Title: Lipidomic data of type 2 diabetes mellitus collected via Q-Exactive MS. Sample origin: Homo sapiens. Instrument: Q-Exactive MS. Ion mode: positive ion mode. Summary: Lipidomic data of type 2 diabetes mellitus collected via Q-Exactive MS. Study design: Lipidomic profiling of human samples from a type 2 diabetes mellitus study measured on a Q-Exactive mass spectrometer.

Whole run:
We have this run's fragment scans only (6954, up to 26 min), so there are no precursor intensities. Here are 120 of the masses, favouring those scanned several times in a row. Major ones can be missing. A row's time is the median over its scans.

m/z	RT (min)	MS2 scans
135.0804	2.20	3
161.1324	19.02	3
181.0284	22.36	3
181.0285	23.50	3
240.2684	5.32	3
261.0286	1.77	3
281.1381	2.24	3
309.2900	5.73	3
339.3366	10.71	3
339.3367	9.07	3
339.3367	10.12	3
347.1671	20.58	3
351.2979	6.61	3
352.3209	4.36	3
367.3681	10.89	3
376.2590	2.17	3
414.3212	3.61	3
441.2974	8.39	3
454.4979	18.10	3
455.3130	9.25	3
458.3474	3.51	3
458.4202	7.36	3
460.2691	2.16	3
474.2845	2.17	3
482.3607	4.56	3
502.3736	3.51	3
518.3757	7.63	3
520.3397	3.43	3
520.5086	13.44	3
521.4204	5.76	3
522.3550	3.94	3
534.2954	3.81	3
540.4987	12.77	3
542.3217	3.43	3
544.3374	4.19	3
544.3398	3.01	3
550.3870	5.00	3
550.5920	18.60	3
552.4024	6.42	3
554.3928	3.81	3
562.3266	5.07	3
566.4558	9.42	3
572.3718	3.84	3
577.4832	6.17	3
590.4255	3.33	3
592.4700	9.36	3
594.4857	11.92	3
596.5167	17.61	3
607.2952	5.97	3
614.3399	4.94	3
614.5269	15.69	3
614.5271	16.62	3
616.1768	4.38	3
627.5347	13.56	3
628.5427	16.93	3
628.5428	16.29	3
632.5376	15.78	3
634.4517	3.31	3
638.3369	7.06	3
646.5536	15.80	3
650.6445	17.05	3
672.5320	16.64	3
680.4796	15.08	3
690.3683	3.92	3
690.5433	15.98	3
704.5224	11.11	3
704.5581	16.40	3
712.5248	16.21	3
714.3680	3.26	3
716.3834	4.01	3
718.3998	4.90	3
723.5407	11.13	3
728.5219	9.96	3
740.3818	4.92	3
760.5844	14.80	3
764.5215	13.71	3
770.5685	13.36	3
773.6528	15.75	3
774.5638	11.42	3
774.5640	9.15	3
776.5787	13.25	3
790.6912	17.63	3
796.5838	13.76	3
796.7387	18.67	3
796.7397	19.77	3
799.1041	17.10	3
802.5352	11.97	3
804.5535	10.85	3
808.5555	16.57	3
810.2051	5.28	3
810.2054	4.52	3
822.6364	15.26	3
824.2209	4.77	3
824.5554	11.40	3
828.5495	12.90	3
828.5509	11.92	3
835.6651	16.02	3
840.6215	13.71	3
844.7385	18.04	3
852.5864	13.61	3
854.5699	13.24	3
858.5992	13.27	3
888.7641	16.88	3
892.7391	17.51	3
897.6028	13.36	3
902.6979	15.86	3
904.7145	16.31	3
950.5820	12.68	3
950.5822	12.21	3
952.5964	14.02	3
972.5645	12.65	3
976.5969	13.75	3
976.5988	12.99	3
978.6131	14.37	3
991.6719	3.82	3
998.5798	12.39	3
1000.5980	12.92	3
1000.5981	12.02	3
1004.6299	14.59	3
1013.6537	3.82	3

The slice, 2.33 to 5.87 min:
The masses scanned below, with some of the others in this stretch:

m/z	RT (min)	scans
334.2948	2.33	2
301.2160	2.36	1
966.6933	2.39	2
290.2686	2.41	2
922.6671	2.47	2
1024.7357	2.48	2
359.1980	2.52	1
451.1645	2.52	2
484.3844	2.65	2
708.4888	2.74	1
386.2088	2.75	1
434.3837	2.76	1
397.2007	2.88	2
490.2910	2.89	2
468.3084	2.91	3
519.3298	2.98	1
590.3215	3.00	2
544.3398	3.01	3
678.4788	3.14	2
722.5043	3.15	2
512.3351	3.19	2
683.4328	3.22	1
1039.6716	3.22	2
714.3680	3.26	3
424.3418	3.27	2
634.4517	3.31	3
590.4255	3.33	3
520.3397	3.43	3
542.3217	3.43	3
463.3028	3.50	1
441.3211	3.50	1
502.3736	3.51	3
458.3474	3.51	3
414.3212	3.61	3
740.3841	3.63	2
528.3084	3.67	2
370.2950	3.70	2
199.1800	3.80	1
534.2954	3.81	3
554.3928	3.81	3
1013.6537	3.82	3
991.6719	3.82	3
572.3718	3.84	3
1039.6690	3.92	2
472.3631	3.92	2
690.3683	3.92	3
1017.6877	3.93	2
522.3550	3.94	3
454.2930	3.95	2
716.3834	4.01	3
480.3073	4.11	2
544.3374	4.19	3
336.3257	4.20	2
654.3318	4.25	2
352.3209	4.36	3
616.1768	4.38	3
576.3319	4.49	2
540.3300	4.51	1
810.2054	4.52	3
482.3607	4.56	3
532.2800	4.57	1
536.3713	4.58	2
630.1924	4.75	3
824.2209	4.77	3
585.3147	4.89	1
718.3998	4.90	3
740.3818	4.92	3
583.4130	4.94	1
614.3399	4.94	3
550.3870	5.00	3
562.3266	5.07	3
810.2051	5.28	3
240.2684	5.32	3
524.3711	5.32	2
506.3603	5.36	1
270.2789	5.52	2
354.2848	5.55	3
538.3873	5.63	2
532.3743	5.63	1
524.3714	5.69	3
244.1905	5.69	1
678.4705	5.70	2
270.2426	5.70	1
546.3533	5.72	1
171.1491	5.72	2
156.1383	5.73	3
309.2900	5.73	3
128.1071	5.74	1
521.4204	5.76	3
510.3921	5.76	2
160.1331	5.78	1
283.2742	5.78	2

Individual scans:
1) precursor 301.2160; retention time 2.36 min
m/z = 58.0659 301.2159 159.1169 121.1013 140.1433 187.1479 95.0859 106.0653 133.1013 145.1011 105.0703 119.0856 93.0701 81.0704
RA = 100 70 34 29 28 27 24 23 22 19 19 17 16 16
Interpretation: Fragment formulas: 187.1479 C14H19+, 159.1169 C12H15+, 145.1011 C11H13+, 133.1013 C10H13+, 121.1013 C9H13+, 95.0859 C7H11+. The ion is C20H29O2+. (p = 0.99)

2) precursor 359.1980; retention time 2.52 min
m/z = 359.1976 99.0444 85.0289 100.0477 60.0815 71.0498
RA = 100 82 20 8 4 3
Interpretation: Fragment formulas: 99.0444 C5H7O2+, 85.0289 C4H5O2+, 60.0815 C3H10N+. Ion formula probably C20H27N2O4+. (p = 0.63)

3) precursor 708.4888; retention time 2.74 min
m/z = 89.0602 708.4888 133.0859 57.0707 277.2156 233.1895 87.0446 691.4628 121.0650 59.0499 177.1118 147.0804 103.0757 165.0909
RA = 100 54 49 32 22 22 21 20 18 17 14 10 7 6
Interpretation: Assigned ions: 133.0859 C6H13O3+, 89.0602 C4H9O2+. Tentatively Octoxynol-11, CC(C)(C)CC(C)(C)c1ccc(OCCOCCOCCOCCOCCOCCOCCOCCOCCOCCOCCO)cc1 (C36H66O12, [M+NH4]+). (p = 0.63). Class: Benzene and substituted derivatives.
Chance of each structure for C36H66O12 [M+NH4]+:
- 0.63 Octoxynol-11, CC(C)(C)CC(C)(C)c1ccc(OCCOCCOCCOCCOCCOCCOCCOCCOCCOCCOCCO)cc1
- 0.03 CCCCCCCCc1ccc(OCCOCCOCCOCCOCCOCCOCCOCCOCCOCCOCCO)cc1
- 0.34 not listed

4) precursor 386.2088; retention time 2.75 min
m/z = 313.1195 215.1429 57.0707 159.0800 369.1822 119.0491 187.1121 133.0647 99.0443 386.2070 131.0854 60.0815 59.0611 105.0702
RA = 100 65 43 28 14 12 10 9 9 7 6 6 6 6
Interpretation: Small ions: 131.0854 C10H11+, 119.0491 C8H7O+, 105.0702 C8H9+, 99.0443 C5H7O2+, 60.0815 C3H10N+.

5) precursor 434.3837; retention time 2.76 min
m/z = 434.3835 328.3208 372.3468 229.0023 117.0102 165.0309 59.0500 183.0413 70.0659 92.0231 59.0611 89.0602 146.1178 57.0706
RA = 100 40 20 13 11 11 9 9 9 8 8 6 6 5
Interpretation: Ion formula probably C24H52NO5+. This ion alone may not settle the call.

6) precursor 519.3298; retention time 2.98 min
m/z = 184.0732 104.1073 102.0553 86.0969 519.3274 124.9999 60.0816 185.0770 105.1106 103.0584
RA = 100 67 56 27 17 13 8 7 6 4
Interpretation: Small ions: 104.1073 C5H14NO+, 102.0553 C4H8NO2+, 86.0969 C5H12N+.

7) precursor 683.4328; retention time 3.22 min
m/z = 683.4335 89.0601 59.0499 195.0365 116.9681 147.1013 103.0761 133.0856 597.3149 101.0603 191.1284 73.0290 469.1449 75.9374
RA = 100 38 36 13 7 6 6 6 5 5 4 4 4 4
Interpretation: [M+Na]+ of C35H64O11; a weak lead is CC(C)CCCCCCc1ccc(OCCOCCOCCOCCOCCOCCOCCOCCOCCOCCO)cc1 or something close to it. This ion alone may not settle the call. (p = 0.52)

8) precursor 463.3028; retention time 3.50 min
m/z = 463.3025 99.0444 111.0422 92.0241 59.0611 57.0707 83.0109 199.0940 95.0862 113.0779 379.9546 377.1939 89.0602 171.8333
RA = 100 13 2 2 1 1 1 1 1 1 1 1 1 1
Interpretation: Ion formula probably C25H44NaO6+. A better scan would help confirm this. (p = 0.79)

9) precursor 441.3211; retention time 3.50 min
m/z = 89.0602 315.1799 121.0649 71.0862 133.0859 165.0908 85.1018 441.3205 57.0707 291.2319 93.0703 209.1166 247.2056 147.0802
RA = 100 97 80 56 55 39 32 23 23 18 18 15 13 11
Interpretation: [M+H]+ of C25H44O6; a weak lead is CCCCCCC(C)(C)c1ccc(OCCOCCOCCOCCOCCO)cc1 or something close to it. (p = 0.51).
Chance of each structure for C25H44O6 [M+H]+:
- 0.19 CCCCCCC(C)(C)c1ccc(OCCOCCOCCOCCOCCO)cc1
- 0.13 CCCCCCCCCc1ccc(OCCOCCOCCOCCOCCO)cc1
- 0.68 not listed

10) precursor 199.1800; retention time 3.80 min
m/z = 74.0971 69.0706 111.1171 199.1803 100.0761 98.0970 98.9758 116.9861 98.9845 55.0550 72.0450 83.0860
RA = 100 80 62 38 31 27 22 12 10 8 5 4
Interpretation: C11H23N2O+; most likely C11H22N2O as [M+H]+. No structure assigned. (p = 0.79).
Chance of each structure for C11H22N2O [M+H]+:
- 0.18 3-cyclohexyl-1,1-diethylurea, CCN(CC)C(=O)NC1CCCCC1
- 0.82 not listed

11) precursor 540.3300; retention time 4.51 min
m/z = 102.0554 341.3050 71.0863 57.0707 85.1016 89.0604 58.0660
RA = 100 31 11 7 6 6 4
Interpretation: C25H51NO9P+; most likely C25H50NO9P as [M+H]+. No structure assigned. (p = 0.94). Class: Glycerophospholipids.
Chance of each structure for C25H50NO9P [M+H]+:
- 0.28 CCCCCCCCCCCCCCCCCC(=O)OCC(O)COP(=O)(O)OC(C)C(N)C(=O)O
- 0.09 CCCCCCCCCCCCCCCCCC(=O)OCC(O)COP(=O)(O)OCC(NC)C(=O)O
- 0.03 CCCCCCCCCCCCCCCCCC(=O)OCC(O)COP(=O)(O)OCC(N)C(=O)OC
- 0.60 not listed

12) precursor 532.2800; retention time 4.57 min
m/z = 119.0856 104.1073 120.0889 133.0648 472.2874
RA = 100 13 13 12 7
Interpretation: Small ions: 133.0648 C9H9O+, 119.0856 C9H11+, 104.1073 C5H14NO+. Formula candidates: C31H38N3O5+, score 0.34.

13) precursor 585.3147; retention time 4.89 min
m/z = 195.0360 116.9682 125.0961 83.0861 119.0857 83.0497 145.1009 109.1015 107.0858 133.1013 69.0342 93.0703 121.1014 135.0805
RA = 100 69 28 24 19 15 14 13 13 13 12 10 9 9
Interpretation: Small ions: 125.0961 C8H13O+, 119.0857 C9H11+, 109.1015 C8H13+, 83.0861 C6H11+, 83.0497 C5H7O+.

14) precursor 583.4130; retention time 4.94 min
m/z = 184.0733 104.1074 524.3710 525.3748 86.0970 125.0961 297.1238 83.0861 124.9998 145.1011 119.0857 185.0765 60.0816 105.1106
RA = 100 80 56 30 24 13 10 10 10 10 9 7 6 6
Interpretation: Small ions: 145.1011 C11H13+, 125.0961 C8H13O+, 104.1074 C5H14NO+, 86.0970 C5H12N+, 83.0861 C6H11+.

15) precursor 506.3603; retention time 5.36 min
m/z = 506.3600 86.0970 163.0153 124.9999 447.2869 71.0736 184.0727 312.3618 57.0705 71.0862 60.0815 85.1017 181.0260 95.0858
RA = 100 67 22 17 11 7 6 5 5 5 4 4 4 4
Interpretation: Fragment formulas: 447.2869 C23H44O6P+, 163.0153 C5H8O4P+, 124.9999 C2H6O4P+, 86.0970 C5H12N+, 71.0862 C5H11+, 57.0705 C4H9+. The ion is C26H53NO6P+. (p = 1.00)

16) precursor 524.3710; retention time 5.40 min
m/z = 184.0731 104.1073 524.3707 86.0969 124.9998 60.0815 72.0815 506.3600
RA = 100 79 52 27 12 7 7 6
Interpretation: lysophosphatidylcholine; LPC 18:0; C26H54NO7P; [M+H]+.

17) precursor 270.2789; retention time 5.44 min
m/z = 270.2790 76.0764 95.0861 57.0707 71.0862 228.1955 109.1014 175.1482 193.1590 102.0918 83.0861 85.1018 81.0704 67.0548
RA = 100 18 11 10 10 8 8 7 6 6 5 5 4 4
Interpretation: Fragment formulas: 95.0861 C7H11+, 76.0764 C3H10NO+, 71.0862 C5H11+, 57.0707 C4H9+. The ion is C17H36NO+. (p = 0.94)

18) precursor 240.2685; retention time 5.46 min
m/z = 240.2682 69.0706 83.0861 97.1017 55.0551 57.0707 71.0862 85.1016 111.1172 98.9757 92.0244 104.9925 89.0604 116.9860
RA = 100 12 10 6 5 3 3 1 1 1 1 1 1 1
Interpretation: The ion is C16H34N+. (p = 1.00)

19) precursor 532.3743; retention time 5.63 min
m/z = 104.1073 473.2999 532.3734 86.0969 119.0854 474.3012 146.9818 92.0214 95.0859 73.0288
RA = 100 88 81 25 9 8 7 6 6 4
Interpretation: LPC O-18:0, C26H56NO6P, [M+Na]+ (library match).

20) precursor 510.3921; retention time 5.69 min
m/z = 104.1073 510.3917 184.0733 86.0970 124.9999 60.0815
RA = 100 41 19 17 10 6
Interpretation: Lipid LPC O-18:0 (C26H56NO6P, [M+H]+), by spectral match.

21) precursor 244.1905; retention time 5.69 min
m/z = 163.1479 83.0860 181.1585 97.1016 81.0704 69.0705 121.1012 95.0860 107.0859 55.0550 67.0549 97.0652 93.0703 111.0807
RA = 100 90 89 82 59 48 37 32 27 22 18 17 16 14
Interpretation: Fragments: 163.1479 C12H19+, 83.0860 C6H11+. The ion is C13H26NO3+. (p = 1.00)

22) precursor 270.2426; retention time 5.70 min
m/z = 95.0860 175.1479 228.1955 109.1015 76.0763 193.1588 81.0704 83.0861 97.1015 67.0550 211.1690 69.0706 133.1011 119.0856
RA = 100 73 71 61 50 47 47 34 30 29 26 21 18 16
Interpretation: Fragments: 228.1955 C13H26NO2+, 193.1588 C13H21O+, 175.1479 C13H19+, 109.1015 C8H13+, 95.0860 C7H11+, 76.0763 C3H10NO+. The ion is C16H32NO2+. (p = 0.90)

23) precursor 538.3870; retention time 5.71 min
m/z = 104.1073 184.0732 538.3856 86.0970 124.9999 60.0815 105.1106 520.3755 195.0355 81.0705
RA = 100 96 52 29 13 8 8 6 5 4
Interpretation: Level 3: LPC 19:0 | C27H56NO7P | [M+H]+.

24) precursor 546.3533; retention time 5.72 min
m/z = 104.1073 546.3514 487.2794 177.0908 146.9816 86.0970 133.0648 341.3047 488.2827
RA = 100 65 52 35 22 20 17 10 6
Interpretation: LPC 18:0, C26H54NO7P, [M+Na]+ (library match).

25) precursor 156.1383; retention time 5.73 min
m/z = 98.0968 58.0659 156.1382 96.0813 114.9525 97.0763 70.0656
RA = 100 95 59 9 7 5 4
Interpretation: The ion is C9H18NO+. May be an in-source fragment. (p = 1.00)

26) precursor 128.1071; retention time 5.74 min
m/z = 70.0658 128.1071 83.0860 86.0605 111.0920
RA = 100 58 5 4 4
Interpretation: Assigned ions: 86.0605 C4H8NO+, 83.0860 C6H11+, 70.0658 C4H8N+. The ion is C7H14NO+. (p = 0.99)

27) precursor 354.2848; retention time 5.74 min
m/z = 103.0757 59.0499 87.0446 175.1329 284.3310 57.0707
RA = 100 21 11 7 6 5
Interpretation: C17H40NO6+; most likely C17H36O6 as [M+NH4]+. No structure assigned. (p = 0.93).
Chance of each structure for C17H36O6 [M+NH4]+:
- 0.42 CCCCOCCOCCOCOCCOCCOCCCC
- 0.58 not listed

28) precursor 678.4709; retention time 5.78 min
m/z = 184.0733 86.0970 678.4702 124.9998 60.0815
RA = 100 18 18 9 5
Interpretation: Assigned product ions: 184.0733 C5H15NO4P+, 124.9998 C2H6O4P+, 86.0970 C5H12N+, 60.0815 C3H10N+. The ion is C35H69NO9P+. (p = 0.98) Class: Glycerophospholipids.

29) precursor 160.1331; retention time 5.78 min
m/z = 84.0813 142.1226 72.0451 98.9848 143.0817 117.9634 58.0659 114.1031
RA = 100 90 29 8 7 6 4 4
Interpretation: The ion is C8H18NO2+. (p = 1.00)

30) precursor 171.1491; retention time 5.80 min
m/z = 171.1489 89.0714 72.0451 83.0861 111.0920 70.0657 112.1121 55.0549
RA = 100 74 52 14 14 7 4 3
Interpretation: Peaks explained: 89.0714 C3H9N2O+, 72.0451 C3H6NO+. C9H19N2O+; most likely C9H18N2O as [M+H]+. No structure assigned. (p = 0.92).
Chance of each structure for C9H18N2O [M+H]+:
- 0.28 3-Cyclohexyl-1,1-dimethylurea, CN(C)C(=O)NC1CCCCC1
- 0.72 not listed

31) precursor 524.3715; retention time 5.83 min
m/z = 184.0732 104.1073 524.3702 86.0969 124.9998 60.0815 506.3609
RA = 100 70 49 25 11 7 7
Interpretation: LPC 18:0, C26H54NO7P, [M+H]+; lysophosphatidylcholine by its class-specific fragments.

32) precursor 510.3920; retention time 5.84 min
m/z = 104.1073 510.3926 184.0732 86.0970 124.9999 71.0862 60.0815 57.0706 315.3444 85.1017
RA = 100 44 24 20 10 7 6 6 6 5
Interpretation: Lipid LPC O-18:0 (C26H56NO6P, [M+H]+), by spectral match. Branching and the place of the chain on the backbone are not determined.

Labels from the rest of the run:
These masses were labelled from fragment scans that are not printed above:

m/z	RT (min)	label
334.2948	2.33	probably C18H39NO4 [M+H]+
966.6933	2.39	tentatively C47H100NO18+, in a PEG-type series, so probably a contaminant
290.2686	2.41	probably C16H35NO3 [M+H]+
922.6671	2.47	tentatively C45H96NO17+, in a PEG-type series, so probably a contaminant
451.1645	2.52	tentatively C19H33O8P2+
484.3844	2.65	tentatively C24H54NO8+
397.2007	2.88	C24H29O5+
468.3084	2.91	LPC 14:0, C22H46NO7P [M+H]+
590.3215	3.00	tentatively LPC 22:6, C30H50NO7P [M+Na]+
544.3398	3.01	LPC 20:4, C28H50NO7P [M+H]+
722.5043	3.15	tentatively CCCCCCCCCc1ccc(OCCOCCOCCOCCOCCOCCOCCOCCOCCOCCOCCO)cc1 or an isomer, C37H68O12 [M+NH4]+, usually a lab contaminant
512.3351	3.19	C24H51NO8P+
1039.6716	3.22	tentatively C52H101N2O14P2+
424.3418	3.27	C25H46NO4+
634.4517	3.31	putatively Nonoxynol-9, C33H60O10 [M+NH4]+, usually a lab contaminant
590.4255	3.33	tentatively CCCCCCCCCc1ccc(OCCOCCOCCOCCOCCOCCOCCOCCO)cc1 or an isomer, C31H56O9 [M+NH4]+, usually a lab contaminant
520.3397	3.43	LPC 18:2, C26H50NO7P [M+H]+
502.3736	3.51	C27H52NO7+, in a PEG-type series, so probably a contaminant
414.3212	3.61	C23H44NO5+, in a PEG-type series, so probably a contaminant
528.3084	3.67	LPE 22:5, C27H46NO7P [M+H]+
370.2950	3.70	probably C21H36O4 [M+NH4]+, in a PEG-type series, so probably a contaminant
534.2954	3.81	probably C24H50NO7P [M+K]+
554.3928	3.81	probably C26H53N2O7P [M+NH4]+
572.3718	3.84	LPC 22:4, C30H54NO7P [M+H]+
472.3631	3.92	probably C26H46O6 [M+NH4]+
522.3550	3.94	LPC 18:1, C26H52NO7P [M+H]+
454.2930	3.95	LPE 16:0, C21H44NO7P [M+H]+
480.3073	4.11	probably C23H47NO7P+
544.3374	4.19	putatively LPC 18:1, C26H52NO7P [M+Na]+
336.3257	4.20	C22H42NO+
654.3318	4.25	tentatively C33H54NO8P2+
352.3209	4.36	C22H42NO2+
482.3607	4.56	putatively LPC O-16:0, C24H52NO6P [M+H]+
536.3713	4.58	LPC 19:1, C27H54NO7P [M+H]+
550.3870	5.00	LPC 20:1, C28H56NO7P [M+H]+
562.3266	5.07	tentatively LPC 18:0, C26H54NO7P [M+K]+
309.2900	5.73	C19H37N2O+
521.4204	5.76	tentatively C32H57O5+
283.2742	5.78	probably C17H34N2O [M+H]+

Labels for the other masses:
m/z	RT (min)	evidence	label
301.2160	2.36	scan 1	C20H29O2+
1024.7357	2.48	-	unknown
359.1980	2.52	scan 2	tentatively C20H27N2O4+
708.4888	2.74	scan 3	tentatively Octoxynol-11, C36H66O12 [M+NH4]+, usually a lab contaminant
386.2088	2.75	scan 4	unknown
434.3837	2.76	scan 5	tentatively C24H52NO5+
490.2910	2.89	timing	probably [M+Na]+ of the molecule that gives 468.3084 (LPC 14:0)
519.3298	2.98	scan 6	unknown
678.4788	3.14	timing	probably [M+NH4]+ of the molecule that gives 683.4328 (C35H64O11), usually a lab contaminant
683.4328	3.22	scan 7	tentatively CC(C)CCCCCCc1ccc(OCCOCCOCCOCCOCCOCCOCCOCCOCCOCCO)cc1 or an isomer, C35H64O11 [M+Na]+, usually a lab contaminant
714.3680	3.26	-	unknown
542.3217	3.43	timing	probably [M+Na]+ of the molecule that gives 520.3397 (LPC 18:2)
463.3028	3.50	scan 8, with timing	probably [M+Na]+ of the molecule that gives 441.3211 (tentatively CCCCCCC(C)(C)c1ccc(OCCOCCOCCOCCOCCO)cc1 or an isomer), usually a lab contaminant
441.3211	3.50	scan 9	tentatively CCCCCCC(C)(C)c1ccc(OCCOCCOCCOCCOCCO)cc1 or an isomer, C25H44O6 [M+H]+, usually a lab contaminant
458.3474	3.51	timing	probably [M+NH4]+ of the molecule that gives 441.3211 (tentatively CCCCCCC(C)(C)c1ccc(OCCOCCOCCOCCOCCO)cc1 or an isomer), usually a lab contaminant
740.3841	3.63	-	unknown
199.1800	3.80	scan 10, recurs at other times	probably C11H22N2O [M+H]+ (perhaps background, or a peak's tail)
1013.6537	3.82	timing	probably [2M+Na]+ of the molecule that gives 534.2954 (C24H50NO7P)
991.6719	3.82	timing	probably [2M+H]+ of the molecule that gives 534.2954 (C24H50NO7P)
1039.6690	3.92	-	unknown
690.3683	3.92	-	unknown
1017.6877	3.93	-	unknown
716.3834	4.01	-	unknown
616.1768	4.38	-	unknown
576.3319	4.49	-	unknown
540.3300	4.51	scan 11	probably C25H50NO9P [M+H]+
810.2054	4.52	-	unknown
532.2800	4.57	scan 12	unknown
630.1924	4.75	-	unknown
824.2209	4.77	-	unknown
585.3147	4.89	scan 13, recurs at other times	unknown (perhaps background, or a peak's tail)
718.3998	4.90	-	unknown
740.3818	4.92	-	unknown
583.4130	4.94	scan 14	unknown
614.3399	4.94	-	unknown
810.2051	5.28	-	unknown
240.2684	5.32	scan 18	C16H34N+
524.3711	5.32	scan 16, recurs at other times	LPC 18:0, C26H54NO7P [M+H]+ (perhaps background, or a peak's tail)
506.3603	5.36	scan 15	C26H53NO6P+
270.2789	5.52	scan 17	C17H36NO+
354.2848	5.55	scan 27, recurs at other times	probably C17H36O6 [M+NH4]+ (perhaps background, or a peak's tail)
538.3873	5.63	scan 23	LPC 19:0, C27H56NO7P [M+H]+
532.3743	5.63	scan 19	putatively LPC O-18:0, C26H56NO6P [M+Na]+
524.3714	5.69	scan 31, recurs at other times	LPC 18:0, C26H54NO7P [M+H]+ (perhaps background, or a peak's tail)
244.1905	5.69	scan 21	C13H26NO3+
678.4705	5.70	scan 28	C35H69NO9P+
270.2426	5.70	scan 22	C16H32NO2+
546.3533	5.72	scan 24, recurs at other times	putatively LPC 18:0, C26H54NO7P [M+Na]+ (perhaps background, or a peak's tail)
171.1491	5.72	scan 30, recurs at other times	probably C9H18N2O [M+H]+ (perhaps background, or a peak's tail)
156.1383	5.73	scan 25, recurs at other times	C9H18NO+ (perhaps background, or a peak's tail)
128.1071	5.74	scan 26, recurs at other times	C7H14NO+ (perhaps background, or a peak's tail)
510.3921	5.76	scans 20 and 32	putatively LPC O-18:0, C26H56NO6P [M+H]+
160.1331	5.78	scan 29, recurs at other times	C8H18NO2+ (perhaps background, or a peak's tail)

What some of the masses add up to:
- At 2.91 min, 2 masses probably come from one molecule, LPC 14:0 (C22H46NO7P): 468.3084 [M+H]+ and 490.2910 [M+Na]+.
- At 3.22 min, 2 masses probably come from one molecule, tentatively CC(C)CCCCCCc1ccc(OCCOCCOCCOCCOCCOCCOCCOCCOCCOCCO)cc1 or an isomer (C35H64O11), usually a lab contaminant: 683.4328 [M+Na]+ and 678.4788 [M+NH4]+.
- At 3.43 min, 2 masses probably come from one molecule, LPC 18:2 (C26H50NO7P): 520.3397 [M+H]+ and 542.3217 [M+Na]+.
- At 3.50 min, 3 masses probably come from one molecule, tentatively CCCCCCC(C)(C)c1ccc(OCCOCCOCCOCCOCCO)cc1 or an isomer (C25H44O6), usually a lab contaminant: 441.3211 [M+H]+, 463.3028 [M+Na]+ and 458.3474 [M+NH4]+.
- At 3.81 min, 3 masses probably come from one molecule, C24H50NO7P: 534.2954 [M+K]+, 991.6719 [2M+H]+ and 1013.6537 [2M+Na]+.